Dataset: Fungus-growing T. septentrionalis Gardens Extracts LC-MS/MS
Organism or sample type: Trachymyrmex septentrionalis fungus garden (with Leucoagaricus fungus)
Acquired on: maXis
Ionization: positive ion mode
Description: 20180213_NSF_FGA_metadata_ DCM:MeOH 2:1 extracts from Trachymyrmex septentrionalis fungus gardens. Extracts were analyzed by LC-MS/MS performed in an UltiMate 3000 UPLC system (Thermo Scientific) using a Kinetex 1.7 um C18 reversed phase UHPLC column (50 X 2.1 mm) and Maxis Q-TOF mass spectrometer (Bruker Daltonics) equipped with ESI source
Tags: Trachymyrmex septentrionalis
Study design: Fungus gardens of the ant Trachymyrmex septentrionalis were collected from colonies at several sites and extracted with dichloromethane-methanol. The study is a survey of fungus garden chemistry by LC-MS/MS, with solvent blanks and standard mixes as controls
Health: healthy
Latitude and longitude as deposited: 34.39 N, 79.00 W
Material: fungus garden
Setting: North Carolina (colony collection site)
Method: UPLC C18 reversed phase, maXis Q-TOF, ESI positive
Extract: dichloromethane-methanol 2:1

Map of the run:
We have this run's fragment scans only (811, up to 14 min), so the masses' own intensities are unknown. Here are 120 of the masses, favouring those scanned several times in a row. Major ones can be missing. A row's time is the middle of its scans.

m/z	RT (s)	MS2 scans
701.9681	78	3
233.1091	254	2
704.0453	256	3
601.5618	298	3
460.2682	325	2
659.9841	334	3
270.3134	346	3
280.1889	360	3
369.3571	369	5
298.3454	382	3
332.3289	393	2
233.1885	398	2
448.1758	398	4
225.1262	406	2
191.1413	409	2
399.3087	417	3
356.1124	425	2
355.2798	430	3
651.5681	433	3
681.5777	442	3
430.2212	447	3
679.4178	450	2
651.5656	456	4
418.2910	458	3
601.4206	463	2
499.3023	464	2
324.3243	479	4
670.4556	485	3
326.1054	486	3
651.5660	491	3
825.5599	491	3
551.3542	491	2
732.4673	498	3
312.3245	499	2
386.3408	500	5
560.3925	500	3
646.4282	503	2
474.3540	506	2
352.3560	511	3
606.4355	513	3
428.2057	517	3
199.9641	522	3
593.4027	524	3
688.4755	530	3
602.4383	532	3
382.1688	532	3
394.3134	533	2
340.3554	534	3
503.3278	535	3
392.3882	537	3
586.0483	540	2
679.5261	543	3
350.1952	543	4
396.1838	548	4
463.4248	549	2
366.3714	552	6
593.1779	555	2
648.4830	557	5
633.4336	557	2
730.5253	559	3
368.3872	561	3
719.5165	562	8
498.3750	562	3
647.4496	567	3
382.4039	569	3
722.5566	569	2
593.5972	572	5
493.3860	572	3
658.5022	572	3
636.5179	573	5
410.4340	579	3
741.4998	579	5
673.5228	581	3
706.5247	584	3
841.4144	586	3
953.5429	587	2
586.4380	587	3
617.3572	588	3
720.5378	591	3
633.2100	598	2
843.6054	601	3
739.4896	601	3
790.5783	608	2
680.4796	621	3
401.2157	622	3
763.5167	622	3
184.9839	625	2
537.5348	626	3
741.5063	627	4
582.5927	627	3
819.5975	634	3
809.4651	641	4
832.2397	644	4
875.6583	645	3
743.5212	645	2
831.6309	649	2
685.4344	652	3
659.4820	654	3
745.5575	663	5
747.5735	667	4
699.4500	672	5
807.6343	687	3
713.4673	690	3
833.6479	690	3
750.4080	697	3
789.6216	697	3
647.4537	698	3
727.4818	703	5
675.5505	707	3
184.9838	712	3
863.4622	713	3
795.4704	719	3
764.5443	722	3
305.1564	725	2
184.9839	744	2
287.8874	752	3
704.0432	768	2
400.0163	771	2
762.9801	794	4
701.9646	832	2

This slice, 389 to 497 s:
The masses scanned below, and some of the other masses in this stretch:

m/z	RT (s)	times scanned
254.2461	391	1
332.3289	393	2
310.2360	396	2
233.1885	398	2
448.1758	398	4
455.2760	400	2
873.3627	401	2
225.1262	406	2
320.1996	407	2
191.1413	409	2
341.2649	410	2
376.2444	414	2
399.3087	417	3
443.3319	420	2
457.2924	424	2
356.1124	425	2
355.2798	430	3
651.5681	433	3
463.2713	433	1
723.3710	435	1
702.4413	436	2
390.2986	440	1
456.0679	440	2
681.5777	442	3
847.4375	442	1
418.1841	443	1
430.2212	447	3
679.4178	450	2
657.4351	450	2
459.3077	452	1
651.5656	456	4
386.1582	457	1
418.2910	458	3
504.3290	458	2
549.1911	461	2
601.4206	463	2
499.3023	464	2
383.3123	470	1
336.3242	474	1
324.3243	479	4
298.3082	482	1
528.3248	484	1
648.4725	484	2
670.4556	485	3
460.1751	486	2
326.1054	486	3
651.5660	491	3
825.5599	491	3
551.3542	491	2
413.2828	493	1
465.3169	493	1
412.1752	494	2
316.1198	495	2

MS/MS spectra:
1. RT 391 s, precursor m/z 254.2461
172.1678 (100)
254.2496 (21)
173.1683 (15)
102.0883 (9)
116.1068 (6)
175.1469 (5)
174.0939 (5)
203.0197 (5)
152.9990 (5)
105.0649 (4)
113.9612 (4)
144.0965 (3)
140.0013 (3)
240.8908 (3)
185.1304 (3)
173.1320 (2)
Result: Composition C16H32NO+; not identified further. A better scan would help confirm this. Much of the strong signal is not assigned to this ion.

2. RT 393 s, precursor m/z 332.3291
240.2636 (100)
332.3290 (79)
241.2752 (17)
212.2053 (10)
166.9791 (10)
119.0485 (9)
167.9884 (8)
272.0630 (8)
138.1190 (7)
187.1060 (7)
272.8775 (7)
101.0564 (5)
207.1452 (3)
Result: Tentative composition C23H42N+. Much of the strong signal is not assigned to this ion.

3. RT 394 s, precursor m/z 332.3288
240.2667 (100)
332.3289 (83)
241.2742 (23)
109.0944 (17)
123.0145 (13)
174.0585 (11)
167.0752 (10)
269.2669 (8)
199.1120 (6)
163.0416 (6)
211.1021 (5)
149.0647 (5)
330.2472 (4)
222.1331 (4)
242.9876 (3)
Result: Composition C23H42N+; not identified further. A better scan would help confirm this.

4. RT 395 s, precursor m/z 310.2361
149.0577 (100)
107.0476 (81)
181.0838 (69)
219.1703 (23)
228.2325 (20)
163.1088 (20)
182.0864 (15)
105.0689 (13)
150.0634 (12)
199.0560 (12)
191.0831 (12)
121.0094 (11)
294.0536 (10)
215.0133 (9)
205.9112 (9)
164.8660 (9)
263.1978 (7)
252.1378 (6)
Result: Tentative composition C18H32NO3+. Much of the strong signal is not assigned to this ion.

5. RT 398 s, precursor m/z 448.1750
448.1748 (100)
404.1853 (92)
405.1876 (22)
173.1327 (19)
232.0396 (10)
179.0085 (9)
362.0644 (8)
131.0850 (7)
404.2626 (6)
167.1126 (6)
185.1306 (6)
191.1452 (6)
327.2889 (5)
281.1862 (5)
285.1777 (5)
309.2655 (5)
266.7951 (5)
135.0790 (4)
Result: Losses from the precursor: CO2 to 404.1853. Small ions: 173.1327 C13H17+.

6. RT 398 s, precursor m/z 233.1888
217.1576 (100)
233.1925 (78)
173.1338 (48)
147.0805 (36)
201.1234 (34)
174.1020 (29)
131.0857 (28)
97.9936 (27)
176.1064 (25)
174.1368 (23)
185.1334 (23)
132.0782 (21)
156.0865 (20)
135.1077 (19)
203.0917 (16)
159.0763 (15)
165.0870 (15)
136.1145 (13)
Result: Small ions: 173.1338 C13H17+, 131.0857 C10H11+. Candidate ion formulas, none certain: C16H25O+ 0.30.

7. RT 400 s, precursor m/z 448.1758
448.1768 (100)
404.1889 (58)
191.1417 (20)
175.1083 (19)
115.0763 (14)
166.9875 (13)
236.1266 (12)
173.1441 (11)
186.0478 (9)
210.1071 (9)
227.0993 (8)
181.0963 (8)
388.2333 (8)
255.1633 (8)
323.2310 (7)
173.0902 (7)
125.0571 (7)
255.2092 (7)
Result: Losses from the precursor: CO2 to 404.1889. Small ions: 115.0763 C6H11O2+.

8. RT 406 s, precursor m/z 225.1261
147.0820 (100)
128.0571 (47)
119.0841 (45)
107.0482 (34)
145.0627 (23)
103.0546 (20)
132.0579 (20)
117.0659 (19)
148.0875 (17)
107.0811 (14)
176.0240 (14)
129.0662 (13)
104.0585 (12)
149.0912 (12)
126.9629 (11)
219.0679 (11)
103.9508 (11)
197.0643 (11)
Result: Tentative composition C16H17O+. Much of the strong signal is not assigned to this ion.

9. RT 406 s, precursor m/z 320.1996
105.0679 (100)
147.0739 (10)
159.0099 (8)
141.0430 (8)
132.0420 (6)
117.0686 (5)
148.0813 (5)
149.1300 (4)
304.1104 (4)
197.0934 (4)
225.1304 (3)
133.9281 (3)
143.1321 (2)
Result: Composition C22H26NO+; not identified further. A better scan would help confirm this. Much of the strong signal is not assigned to this ion.

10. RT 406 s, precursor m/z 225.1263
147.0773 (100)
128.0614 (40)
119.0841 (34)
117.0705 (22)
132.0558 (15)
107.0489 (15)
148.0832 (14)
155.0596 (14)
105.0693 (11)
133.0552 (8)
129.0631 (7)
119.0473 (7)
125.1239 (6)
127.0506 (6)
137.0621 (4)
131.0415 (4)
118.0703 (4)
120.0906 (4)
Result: Tentative composition C16H17O+. The call may need more than this one scan.

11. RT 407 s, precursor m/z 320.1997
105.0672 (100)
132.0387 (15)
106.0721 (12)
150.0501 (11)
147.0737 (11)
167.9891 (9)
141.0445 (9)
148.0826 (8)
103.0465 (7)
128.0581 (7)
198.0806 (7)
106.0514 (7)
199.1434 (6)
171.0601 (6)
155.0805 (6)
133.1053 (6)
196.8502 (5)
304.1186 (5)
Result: Composition C22H26NO+; not identified further. A better scan would help confirm this. Much of the strong signal is not assigned to this ion.

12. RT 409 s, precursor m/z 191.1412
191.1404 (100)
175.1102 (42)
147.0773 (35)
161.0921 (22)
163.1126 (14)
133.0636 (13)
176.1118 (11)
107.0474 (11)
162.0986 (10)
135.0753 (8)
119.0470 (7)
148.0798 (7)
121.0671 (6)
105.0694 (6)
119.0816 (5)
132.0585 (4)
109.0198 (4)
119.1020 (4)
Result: Unassigned.

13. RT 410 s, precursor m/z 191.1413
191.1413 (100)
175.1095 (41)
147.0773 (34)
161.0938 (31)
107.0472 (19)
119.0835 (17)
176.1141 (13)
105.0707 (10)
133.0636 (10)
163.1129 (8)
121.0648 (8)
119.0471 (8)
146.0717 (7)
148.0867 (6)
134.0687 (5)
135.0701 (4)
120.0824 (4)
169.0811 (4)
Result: Not annotated.

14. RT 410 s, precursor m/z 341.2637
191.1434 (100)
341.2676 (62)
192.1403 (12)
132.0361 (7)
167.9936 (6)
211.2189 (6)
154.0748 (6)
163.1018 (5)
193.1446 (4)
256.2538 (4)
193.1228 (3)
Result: Candidate ion formulas, none certain: C19H37N2OS+ 0.08.

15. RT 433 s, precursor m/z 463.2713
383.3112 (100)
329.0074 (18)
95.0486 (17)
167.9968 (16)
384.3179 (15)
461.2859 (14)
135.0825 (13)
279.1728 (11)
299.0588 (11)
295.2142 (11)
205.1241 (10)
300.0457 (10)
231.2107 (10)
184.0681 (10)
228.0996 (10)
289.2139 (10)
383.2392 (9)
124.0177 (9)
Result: Tentative composition C21H44NaO7S+. Confidence 0.58.
Possible structures for C21H44O7S [M+Na]+ (probability): 2-[2-(2-pentadecoxyethoxy)ethoxy]ethyl hydrogen sulfate, CCCCCCCCCCCCCCCOCCOCCOCCOS(=O)(=O)O (38%) | none of these (62%)
Peak assignments: m/z 95.0486 C6H7O+ | m/z 205.1241 C13H17O2+ | m/z 231.2107 C17H27+ | m/z 383.3112 C21H44NaO4+

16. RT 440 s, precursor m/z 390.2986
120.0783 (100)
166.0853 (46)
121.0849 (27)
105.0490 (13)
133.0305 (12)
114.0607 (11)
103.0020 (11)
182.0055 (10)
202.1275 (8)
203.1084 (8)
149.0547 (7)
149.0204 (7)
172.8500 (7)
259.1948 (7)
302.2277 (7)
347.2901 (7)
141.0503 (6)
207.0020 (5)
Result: [M+H]+ of C24H39NO3; probably Phe-C15:0, CCCCCCCCCCCCCCC(=O)NC(Cc1ccccc1)C(=O)O or a near isomer. Confidence 0.81. Class: Carboxylic acids and derivatives.
Possible structures for C24H39NO3 [M+H]+ (probability): Phe-C15:0, CCCCCCCCCCCCCCC(=O)NC(Cc1ccccc1)C(=O)O (36%) | none of these (64%)
Peak assignments: m/z 121.0849 C5H13O3+ | m/z 166.0853 C9H12NO2+ | m/z 203.1084 C13H15O2+

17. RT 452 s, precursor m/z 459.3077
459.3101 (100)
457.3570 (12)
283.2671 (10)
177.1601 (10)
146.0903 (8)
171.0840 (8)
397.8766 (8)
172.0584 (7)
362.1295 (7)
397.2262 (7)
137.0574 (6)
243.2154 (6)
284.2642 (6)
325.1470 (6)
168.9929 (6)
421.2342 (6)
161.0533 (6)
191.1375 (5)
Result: Tentative composition C28H43O5+. A better scan would help confirm this.

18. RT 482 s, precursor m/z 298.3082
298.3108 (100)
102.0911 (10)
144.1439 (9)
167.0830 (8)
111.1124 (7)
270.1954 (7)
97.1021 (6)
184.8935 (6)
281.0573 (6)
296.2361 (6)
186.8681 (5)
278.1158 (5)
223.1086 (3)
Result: Tentative composition C19H40NO+. A better scan would help confirm this.

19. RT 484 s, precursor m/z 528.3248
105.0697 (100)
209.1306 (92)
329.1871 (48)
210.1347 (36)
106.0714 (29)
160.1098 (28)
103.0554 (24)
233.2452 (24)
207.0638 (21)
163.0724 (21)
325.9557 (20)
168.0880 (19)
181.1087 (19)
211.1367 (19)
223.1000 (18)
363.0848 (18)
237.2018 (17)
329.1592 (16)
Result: Small ions: 105.0697 C8H9+, 103.0554 C8H7+.

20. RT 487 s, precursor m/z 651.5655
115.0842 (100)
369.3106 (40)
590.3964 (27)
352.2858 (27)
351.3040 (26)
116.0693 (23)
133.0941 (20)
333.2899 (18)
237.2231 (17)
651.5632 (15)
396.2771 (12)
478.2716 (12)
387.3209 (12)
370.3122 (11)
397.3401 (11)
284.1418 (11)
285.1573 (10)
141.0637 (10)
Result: Tentative composition C39H75N2O5+.

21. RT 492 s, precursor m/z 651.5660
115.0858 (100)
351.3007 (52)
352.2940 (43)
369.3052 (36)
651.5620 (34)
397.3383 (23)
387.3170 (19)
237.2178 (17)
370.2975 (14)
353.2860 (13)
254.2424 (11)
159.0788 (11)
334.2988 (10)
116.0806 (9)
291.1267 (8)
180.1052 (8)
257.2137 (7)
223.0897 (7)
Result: Likely formula C39H74N2O5 ([M+H]+, ion C39H75N2O5+). Confidence 0.91. Class: Carboxylic acids and derivatives. A better scan would help confirm this.
Possible structures for C39H74N2O5 [M+H]+ (probability): CCCCCCCCC=CCCCCCCCC(=O)OC(CCCCCCCCCCCCC)CC(=O)NC(CCCN)C(=O)O (in silico) (8%) | CCCCCCCCC=CCCCCCCCC(=O)OC(CCCCCCCC)CCCCCCC(=O)NC(CCCN)C(=O)O (6%) | none of these (86%)
Peak assignments: m/z 115.0858 C5H11N2O+ | m/z 334.2988 C21H38N2O+• | m/z 351.3007 C21H39N2O2+ | m/z 353.2860 C25H37O+ | m/z 370.2975 C21H40NO4+ | m/z 651.5620 C39H75N2O5+ (precursor)

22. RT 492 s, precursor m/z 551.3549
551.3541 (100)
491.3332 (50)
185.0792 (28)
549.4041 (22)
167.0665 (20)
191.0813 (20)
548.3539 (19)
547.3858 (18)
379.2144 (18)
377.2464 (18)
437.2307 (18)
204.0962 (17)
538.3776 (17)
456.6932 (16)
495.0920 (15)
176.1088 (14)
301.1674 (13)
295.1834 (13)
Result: Tentative composition C29H52NaO8+. A better scan would help confirm this.

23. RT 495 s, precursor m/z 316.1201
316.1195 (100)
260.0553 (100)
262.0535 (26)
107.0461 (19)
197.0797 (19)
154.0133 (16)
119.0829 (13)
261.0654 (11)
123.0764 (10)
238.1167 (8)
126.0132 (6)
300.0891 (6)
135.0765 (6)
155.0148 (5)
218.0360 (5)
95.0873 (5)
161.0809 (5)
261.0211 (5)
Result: Composition C17H19ClN3O+; not identified further. A better scan would help confirm this. Much of the strong signal is not assigned to this ion.

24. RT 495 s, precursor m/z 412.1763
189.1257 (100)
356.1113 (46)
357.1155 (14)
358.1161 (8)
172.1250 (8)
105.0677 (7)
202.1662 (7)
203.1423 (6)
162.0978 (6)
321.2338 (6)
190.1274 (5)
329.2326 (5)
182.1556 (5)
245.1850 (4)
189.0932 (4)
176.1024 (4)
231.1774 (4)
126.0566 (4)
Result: Likely metal adduct ion. Confidence 0.54.

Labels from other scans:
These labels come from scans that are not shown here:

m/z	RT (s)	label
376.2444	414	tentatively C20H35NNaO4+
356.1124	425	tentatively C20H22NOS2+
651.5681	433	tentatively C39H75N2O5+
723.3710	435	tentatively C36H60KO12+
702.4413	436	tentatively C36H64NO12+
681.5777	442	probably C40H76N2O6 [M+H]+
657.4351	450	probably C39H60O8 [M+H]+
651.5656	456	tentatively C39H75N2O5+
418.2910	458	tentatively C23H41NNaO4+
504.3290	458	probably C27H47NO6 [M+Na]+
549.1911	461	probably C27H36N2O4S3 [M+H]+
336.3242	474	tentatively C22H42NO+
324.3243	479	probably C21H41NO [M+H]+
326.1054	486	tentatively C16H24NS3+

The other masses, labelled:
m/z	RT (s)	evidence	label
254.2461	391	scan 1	probably C16H32NO+ (the spectrum may be mixed)
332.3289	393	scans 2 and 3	tentatively C23H42N+ (the spectrum may be mixed)
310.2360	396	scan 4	tentatively C18H32NO3+ (the spectrum may be mixed)
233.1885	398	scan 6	unknown
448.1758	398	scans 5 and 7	unknown
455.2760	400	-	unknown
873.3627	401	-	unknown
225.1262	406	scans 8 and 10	tentatively C16H17O+ (the spectrum may be mixed)
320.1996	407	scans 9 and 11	probably C22H26NO+ (the spectrum may be mixed)
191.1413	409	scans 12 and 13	unknown
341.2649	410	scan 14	unknown
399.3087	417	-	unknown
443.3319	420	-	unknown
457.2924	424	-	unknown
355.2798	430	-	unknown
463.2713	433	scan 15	tentatively C21H44NaO7S+
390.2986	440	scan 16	likely Phe-C15:0 or an isomer, C24H39NO3 [M+H]+
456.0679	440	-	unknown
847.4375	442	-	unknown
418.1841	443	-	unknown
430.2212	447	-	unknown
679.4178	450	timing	probably [M+Na]+ of the molecule that gives 657.4351 (C39H60O8)
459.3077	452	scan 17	tentatively C28H43O5+
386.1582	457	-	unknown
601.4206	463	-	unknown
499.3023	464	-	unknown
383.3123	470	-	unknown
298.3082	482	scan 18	tentatively C19H40NO+
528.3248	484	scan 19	unknown
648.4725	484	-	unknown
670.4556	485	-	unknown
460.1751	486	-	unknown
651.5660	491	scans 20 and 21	probably C39H74N2O5 [M+H]+
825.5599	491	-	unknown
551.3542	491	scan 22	tentatively C29H52NaO8+
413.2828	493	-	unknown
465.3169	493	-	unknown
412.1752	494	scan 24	probably a metal adduct ion
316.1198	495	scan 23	probably C17H19ClN3O+ (the spectrum may be mixed)

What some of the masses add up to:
- At 450 s, 2 masses probably come from one molecule, C39H60O8: 657.4351 [M+H]+ and 679.4178 [M+Na]+.